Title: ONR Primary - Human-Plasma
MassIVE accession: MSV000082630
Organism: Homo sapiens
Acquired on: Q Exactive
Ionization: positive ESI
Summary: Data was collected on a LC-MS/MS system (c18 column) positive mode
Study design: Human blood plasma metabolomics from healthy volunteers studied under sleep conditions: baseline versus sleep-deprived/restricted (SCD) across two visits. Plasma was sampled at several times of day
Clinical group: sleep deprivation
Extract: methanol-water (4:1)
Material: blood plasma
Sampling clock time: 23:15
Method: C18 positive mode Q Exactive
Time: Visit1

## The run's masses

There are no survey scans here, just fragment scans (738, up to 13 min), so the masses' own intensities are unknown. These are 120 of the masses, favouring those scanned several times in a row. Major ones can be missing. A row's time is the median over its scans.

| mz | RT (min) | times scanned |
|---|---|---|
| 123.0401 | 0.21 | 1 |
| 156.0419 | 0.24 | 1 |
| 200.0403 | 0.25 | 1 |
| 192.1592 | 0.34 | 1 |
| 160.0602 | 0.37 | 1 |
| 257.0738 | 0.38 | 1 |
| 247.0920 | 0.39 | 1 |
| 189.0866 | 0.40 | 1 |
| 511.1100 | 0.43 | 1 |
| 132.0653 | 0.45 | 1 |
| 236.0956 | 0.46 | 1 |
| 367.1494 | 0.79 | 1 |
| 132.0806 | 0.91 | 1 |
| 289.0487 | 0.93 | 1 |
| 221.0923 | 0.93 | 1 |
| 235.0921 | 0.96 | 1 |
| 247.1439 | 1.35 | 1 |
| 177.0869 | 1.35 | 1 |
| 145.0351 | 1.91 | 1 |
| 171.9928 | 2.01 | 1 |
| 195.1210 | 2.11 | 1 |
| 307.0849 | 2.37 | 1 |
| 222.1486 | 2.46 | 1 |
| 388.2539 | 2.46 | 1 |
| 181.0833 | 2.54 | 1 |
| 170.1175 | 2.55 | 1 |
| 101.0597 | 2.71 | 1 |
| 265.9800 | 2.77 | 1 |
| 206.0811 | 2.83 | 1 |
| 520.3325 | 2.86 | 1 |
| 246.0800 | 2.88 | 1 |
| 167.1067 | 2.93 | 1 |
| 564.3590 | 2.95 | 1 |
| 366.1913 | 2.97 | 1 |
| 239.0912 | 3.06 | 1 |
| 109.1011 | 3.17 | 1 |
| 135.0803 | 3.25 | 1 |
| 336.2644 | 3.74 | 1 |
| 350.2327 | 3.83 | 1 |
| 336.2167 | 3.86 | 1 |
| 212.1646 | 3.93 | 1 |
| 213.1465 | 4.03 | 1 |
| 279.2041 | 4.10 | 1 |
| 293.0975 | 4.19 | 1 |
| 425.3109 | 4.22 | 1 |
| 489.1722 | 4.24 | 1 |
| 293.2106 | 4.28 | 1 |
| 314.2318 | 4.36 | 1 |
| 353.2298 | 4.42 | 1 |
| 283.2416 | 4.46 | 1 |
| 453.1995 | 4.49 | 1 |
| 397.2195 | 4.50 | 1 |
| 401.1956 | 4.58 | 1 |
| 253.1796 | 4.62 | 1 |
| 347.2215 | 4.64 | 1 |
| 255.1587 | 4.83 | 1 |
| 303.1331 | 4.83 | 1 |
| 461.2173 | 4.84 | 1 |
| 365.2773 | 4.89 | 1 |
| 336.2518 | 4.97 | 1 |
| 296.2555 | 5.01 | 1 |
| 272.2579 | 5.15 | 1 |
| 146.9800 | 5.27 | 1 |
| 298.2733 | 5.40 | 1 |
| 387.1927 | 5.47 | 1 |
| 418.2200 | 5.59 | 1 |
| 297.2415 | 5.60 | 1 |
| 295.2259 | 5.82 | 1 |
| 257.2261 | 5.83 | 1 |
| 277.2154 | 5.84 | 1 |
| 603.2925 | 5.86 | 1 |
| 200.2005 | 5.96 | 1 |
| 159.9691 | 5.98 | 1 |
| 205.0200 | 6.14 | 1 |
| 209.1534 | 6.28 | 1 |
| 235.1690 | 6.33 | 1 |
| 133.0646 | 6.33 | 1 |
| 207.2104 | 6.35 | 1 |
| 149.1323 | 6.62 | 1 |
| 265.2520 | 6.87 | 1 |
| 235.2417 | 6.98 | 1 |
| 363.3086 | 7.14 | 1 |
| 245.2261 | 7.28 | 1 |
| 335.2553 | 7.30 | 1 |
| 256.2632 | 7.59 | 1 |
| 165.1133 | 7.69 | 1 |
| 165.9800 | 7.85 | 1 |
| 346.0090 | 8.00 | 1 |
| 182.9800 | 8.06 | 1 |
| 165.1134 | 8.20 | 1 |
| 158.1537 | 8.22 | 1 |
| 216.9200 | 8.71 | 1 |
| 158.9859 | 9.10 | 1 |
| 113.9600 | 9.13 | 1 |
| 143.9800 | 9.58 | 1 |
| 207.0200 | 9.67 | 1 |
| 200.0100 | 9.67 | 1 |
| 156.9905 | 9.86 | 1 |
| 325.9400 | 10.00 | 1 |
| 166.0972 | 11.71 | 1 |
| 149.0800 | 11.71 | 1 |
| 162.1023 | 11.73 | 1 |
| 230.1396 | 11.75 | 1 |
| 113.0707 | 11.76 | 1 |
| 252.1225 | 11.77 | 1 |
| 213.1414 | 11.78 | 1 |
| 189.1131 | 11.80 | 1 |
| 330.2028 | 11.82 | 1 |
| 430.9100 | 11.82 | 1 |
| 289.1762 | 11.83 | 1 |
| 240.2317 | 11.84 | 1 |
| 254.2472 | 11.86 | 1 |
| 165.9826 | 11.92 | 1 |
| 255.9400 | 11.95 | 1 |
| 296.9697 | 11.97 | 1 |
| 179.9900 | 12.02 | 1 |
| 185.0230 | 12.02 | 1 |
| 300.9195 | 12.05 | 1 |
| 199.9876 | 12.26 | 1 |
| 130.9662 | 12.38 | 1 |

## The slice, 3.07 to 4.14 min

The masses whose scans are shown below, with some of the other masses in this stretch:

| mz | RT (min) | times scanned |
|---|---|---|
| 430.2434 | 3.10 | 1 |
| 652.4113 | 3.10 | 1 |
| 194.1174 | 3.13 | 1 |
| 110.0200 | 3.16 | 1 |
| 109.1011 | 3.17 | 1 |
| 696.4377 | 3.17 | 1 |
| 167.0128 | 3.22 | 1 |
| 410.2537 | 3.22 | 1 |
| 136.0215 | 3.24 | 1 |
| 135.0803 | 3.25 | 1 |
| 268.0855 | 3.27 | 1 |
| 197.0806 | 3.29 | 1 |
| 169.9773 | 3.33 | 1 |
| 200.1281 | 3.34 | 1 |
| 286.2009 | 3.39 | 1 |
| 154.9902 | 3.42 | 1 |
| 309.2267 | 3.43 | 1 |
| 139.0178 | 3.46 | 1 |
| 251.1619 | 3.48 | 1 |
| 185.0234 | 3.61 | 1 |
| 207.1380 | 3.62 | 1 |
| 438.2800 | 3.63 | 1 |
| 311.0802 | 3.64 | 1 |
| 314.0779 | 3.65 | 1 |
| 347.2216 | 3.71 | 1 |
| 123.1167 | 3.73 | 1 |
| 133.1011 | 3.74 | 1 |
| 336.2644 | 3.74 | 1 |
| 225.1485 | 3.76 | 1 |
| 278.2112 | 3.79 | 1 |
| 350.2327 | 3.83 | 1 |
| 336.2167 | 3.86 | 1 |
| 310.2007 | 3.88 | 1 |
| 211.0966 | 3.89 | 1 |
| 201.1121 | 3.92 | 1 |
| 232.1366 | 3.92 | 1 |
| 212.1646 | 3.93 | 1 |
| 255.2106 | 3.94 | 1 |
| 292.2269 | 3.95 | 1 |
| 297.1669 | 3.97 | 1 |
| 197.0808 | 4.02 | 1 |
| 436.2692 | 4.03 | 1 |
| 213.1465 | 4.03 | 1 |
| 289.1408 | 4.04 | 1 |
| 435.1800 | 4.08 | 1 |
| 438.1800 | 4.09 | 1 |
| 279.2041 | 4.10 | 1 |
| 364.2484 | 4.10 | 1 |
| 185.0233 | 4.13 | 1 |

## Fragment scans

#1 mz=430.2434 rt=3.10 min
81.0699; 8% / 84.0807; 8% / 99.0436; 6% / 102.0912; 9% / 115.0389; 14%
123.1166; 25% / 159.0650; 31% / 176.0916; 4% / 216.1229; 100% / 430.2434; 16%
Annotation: Likely COC(=O)CCC(=O)OCCN1C(C)(C)CC(OC(=O)CCC(=O)OC)CC1(C)C (C21H35NO8, [M+H]+). (p = 0.78). Likely class: Carboxylic acids and derivatives.
Chance of each structure for C21H35NO8 [M+H]+:
COC(=O)CCC(=O)OCCN1C(C)(C)CC(OC(=O)CCC(=O)OC)CC1(C)C 78%
not listed 22%
Peak assignments:
81.0699 = C6H9+
84.0807 = C5H10N+ tetrahydropyridinium (piperidine type)
99.0436 = C5H7O2+
102.0912 = C5H12NO+
115.0389 = C5H7O3+ from *C(=O)CCC(=O)OC
123.1166 = C9H15+
159.0650 = C7H11O4+ from *CCOC(=O)CCC(=O)OC
176.0916 = C7H14NO4+
216.1229 = C10H18NO4+
430.2434 = precursor

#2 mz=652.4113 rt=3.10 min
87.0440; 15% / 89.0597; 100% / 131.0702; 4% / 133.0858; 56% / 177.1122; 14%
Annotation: Likely HO-PEG14-OH, OCCOCCOCCOCCOCCOCCOCCOCCOCCOCCOCCOCCOCCOCCO (C28H58O15, [M+NH4]+). (p = 0.86). Likely class: Organooxygen compounds.
Chance of each structure for C28H58O15 [M+NH4]+:
HO-PEG14-OH, OCCOCCOCCOCCOCCOCCOCCOCCOCCOCCOCCOCCOCCOCCO 86%
not listed 14%
Peak assignments:
87.0440 = C4H7O2+
89.0597 = C4H9O2+ from *CCOCCO
131.0702 = C6H11O3+
133.0858 = C6H13O3+ from *CCOCCOCCO
177.1122 = C8H17O4+ from *CCOCCOCCOCCO

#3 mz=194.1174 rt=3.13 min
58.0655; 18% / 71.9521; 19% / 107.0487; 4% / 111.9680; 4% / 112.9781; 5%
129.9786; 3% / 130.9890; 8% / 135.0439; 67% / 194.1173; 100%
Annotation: Ion C11H16NO2+, likely [M]+ of C11H16NO2; structure open. (p = 0.81).
Chance of each structure for C11H16NO2 [M]+:
(4-carboxyphenyl)methyl-trimethylazanium, C[N+](C)(C)Cc1ccc(C(=O)O)cc1 48%
(3-carboxyphenyl)methyl-trimethylazanium, C[N+](C)(C)Cc1cccc(C(=O)O)c1 3%
not listed 49%
Peak assignments:
58.0655 = C3H8N+ (loss of C8H8O2)
107.0487 = C7H7O+ (loss of C4H9NO)
135.0439 = C8H7O2+ (loss of C3H9N)
194.1173 = precursor

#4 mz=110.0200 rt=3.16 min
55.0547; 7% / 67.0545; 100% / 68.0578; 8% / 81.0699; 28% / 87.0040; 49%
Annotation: Unassigned.

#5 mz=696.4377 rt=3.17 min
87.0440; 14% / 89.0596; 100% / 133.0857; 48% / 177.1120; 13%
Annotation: Likely HO-PEG15-OH, OCCOCCOCCOCCOCCOCCOCCOCCOCCOCCOCCOCCOCCOCCOCCO (C30H62O16, [M+NH4]+). (p = 0.89). Likely class: Organooxygen compounds.
Chance of each structure for C30H62O16 [M+NH4]+:
HO-PEG15-OH, OCCOCCOCCOCCOCCOCCOCCOCCOCCOCCOCCOCCOCCOCCOCCO 89%
not listed 11%
Peak assignments:
87.0440 = C4H7O2+
89.0596 = C4H9O2+ from *CCOCCO
133.0857 = C6H13O3+ from *CCOCCOCCO
177.1120 = C8H17O4+ from *CCOCCOCCOCCO

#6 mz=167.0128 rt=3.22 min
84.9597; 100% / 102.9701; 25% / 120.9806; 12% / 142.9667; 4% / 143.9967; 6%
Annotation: Reads as inorganic or metal-containing ion. (p = 0.80)

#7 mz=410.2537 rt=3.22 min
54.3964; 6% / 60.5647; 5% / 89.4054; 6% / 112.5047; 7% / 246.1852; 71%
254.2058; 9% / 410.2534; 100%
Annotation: Ion formula probably C22H36NO6+. A better scan would help confirm this. (p = 0.77).
Peak assignments:
246.1852 = C16H24NO+ (loss of C6H12O5)
410.2534 = precursor

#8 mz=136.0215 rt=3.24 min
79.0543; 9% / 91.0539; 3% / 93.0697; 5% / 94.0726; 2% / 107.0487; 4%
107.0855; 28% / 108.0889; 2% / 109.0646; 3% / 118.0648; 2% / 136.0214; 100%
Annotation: Ion formula probably C7H6NS+.

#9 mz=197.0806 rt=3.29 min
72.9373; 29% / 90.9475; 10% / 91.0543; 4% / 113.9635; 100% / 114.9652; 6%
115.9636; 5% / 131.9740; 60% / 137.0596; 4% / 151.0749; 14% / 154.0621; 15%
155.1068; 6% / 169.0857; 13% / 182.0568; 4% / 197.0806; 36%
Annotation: Ion C10H13O4+, likely [M+H]+ of C10H12O4; structure open. Much of the strong signal is not assigned to this ion.

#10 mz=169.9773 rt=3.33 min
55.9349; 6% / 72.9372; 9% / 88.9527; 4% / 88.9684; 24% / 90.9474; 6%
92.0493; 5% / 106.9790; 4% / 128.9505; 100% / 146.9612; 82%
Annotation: Reads as inorganic or metal-containing ion. (p = 0.80)

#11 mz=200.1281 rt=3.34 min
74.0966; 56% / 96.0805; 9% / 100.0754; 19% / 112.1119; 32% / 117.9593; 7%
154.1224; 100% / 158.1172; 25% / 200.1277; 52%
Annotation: Ion C10H18NO3+, likely [M+H]+ of C10H17NO3; structure open. (p = 0.96). Likely class: Carboxylic acids and derivatives.
Chance of each structure for C10H17NO3 [M+H]+:
CC(=O)CC(C)=NC(C(=O)O)C(C)C (in silico) 15%
not listed 85%
Peak assignments:
74.0966 = C4H12N+ (loss of C6H6O3)
96.0805 = C6H10N+ (loss of C4H8O3)
100.0754 = C5H10NO+ (loss of C5H8O2)
112.1119 = C7H14N+ (loss of C3H4O3)
154.1224 = C9H16NO+ (loss of CH2O2)
158.1172 = C8H16NO2+ (loss of C2H2O)
200.1277 = precursor

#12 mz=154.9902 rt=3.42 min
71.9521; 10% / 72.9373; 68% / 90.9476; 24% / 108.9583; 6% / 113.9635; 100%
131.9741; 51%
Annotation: Reads as inorganic or metal-containing ion. (p = 0.80)

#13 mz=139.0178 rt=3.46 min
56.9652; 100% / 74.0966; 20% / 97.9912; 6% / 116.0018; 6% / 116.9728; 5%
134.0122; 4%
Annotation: Reads as inorganic or metal-containing ion. (p = 0.80)

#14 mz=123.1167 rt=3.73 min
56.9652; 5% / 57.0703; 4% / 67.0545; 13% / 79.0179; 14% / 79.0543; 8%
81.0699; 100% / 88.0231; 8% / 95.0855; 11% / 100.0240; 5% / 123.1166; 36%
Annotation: Ion formula C9H15+; adduct and structure open. (p = 1.00).
Peak assignments:
57.0703 = C4H9+ (loss of C5H6)
67.0545 = C5H7+ (loss of C4H8)
79.0543 = C6H7+ (loss of C3H8)
81.0699 = C6H9+ (loss of C3H6)
95.0855 = C7H11+ (loss of C2H4)
123.1166 = precursor

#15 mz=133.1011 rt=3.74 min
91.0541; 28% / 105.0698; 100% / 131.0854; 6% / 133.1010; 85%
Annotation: Ion formula C10H13+; adduct and structure open. (p = 1.00).
Peak assignments:
91.0541 = C7H7+ (loss of C3H6)
105.0698 = C8H9+ (loss of C2H4)
133.1010 = precursor

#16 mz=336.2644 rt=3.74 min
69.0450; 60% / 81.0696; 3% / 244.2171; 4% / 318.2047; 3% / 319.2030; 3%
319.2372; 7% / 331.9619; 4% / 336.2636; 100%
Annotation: Ion C19H34N3O2+, likely [M+H]+ of C19H33N3O2; structure open. (p = 0.78).
Chance of each structure for C19H33N3O2 [M+H]+:
NC(=O)CCCCCCCCCCCCCCC(=O)n1ccnc1 (in silico) 12%
11-amino-4-(1H-pyrrol-2-ylamino)pentadec-2-enoic acid, CCCCC(N)CCCCCCC(C=CC(=O)O)Nc1ccc[nH]1 4%
not listed 84%
Peak assignments:
69.0450 = C3H5N2+
81.0696 = C6H9+
319.2372 = C19H31N2O2+ (loss of NH3)
336.2636 = precursor

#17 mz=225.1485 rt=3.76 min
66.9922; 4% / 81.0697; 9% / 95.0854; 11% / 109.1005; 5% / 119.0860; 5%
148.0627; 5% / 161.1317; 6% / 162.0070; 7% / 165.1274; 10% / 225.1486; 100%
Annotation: Ion formula C13H21O3+; adduct and structure open. (p = 0.99).
Chance of each structure for C13H20O3 [M+H]+:
3-non-8-enyloxolane-2,5-dione, C=CCCCCCCCC1CC(=O)OC1=O 21%
Furfuryl octanoate, CCCCCCCC(=O)OCc1ccco1 4%
not listed 75%
Peak assignments:
81.0697 = C6H9+ (loss of C7H12O3)
95.0854 = C7H11+ (loss of C6H10O3)
109.1005 = C8H13+ (loss of C5H8O3)
119.0860 = C9H11+ (loss of C4H10O3)
161.1317 = C12H17+ (loss of CH2O2 + H2O)
165.1274 = C11H17O+ (loss of C2H4O2)
225.1486 = precursor

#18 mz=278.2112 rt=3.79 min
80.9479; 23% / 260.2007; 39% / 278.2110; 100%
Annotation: Ion formula C17H28NO2+; adduct and structure open. (p = 0.99).
Peak assignments:
260.2007 = C17H26NO+ (loss of H2O)
278.2110 = precursor

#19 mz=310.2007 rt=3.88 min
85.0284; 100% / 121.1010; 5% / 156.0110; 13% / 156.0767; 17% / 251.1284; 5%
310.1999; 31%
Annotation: Ion formula C17H28NO4+; adduct and structure open. (p = 0.94). Likely class: Fatty Acyls.
Peak assignments:
85.0284 = C4H5O2+
121.1010 = C9H13+ (loss of C8H15NO4)
251.1284 = C14H19O4+ (loss of C3H9N)
310.1999 = precursor

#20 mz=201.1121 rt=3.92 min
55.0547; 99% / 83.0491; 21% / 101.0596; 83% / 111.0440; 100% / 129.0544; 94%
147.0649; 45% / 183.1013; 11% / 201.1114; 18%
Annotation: Ion formula C10H17O4+; adduct and structure open. (p = 1.00).
Peak assignments:
55.0547 = C4H7+ (loss of C6H10O4)
83.0491 = C5H7O+ (loss of C5H10O3)
101.0596 = C5H9O2+ (loss of C5H8O2)
111.0440 = C6H7O2+ (loss of C4H10O2)
129.0544 = C6H9O3+ (loss of C4H8O)
147.0649 = C6H11O4+ (loss of C4H6)
183.1013 = C10H15O3+ (loss of H2O)
201.1114 = precursor

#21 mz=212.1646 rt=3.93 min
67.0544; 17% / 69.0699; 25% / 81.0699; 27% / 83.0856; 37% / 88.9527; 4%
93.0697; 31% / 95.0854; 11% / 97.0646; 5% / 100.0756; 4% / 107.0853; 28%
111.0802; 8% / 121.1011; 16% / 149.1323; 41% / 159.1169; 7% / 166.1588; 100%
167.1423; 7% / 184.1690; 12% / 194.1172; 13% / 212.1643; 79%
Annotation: Ion formula C12H22NO2+; adduct and structure open. (p = 1.00).
Peak assignments:
67.0544 = C5H7+ (loss of C7H15NO2)
69.0699 = C5H9+ (loss of C7H13NO2)
81.0699 = C6H9+ (loss of C6H13NO2)
83.0856 = C6H11+ (loss of C6H11NO2)
93.0697 = C7H9+ (loss of C5H13NO2)
95.0854 = C7H11+ (loss of C5H11NO2)
97.0646 = C6H9O+ (loss of C6H13NO)
100.0756 = C5H10NO+ (loss of C7H12O)
107.0853 = C8H11+ (loss of C4H11NO2)
111.0802 = C7H11O+ (loss of C5H11NO)
121.1011 = C9H13+ (loss of C3H9NO2)
149.1323 = C11H17+ (loss of CH5NO2)
159.1169 = C12H15+ (loss of 2 H2O + NH3)
166.1588 = C11H20N+ (loss of CH2O2)
167.1423 = C11H19O+ (loss of CH3NO)
184.1690 = C11H22NO+ (loss of CO)
212.1643 = precursor

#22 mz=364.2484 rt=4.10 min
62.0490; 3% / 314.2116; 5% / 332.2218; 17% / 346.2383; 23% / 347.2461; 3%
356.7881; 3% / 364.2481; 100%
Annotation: Ion C21H34NO4+, likely [M+H]+ of C21H33NO4; structure open. (p = 0.97). Likely class: Prenol lipids.
Chance of each structure for C21H33NO4 [M+H]+:
CCN1CC2CCC(OC)C34C2CC(C13)C1(O)CC(O)C2CC4C1C2O (in silico) 6%
COC1CC2(O)C3CC4C5(C)CCC(O)C4(C4CC1C(O)C42)C3N(C)C5 (in silico) 5%
not listed 89%
Peak assignments:
314.2116 = C20H28NO2+
332.2218 = C20H30NO3+ (loss of CH4O)
346.2383 = C21H32NO3+ (loss of H2O)
347.2461 = C21H33NO3+•
364.2481 = precursor

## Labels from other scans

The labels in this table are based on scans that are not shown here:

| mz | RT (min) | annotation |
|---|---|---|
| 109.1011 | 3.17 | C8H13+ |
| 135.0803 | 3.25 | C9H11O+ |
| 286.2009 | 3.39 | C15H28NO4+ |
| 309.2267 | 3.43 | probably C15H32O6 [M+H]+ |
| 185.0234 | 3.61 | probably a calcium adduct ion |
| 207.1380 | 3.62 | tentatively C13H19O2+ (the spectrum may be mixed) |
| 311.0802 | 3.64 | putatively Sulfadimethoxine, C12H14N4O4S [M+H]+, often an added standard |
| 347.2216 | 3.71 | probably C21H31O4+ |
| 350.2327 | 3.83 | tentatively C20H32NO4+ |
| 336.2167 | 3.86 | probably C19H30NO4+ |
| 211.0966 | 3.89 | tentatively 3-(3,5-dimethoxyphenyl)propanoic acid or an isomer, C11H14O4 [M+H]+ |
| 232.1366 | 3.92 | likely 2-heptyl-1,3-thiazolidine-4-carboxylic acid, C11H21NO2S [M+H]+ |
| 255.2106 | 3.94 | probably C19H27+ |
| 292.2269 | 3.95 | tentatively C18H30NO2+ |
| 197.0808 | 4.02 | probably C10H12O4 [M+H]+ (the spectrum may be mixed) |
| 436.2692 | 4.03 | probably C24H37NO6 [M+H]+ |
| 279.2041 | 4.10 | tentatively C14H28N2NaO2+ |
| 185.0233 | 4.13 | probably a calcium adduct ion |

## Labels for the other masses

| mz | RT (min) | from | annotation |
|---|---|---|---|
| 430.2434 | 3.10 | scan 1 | likely COC(=O)CCC(=O)OCCN1C(C)(C)CC(OC(=O)CCC(=O)OC)CC1(C)C, C21H35NO8 [M+H]+, usually a lab contaminant |
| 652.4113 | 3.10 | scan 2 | likely HO-PEG14-OH, C28H58O15 [M+NH4]+, usually a lab contaminant |
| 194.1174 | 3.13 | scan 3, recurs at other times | probably C11H16NO2 [M]+ (perhaps background, or a peak's tail) |
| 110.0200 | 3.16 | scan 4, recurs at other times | no label (perhaps background, or a peak's tail) |
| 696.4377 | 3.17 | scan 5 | likely HO-PEG15-OH, C30H62O16 [M+NH4]+, usually a lab contaminant |
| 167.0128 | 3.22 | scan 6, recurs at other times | probably an inorganic or metal-containing ion (perhaps background, or a peak's tail) |
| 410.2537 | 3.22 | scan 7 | tentatively C22H36NO6+ |
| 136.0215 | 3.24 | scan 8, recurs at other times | tentatively C7H6NS+ (perhaps background, or a peak's tail) |
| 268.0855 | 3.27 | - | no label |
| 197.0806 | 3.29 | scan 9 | probably C10H12O4 [M+H]+ (the spectrum may be mixed) |
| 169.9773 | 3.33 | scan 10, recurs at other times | probably an inorganic or metal-containing ion (perhaps background, or a peak's tail) |
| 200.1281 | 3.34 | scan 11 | probably C10H17NO3 [M+H]+ |
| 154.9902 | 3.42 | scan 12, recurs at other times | probably an inorganic or metal-containing ion (perhaps background, or a peak's tail) |
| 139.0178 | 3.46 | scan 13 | probably an inorganic or metal-containing ion |
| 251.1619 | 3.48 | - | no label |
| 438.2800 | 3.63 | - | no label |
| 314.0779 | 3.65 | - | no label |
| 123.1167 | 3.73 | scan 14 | C9H15+ |
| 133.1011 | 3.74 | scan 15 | C10H13+ |
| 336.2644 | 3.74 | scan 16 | probably C19H33N3O2 [M+H]+ |
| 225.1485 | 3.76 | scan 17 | C13H21O3+ |
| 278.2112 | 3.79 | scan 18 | C17H28NO2+ |
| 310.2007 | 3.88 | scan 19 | C17H28NO4+ |
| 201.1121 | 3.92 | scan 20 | C10H17O4+ |
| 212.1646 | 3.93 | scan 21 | C12H22NO2+ |
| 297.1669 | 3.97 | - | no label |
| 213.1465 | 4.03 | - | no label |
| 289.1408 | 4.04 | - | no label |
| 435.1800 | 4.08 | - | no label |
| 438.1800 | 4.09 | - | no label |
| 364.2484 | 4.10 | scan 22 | probably C21H33NO4 [M+H]+ |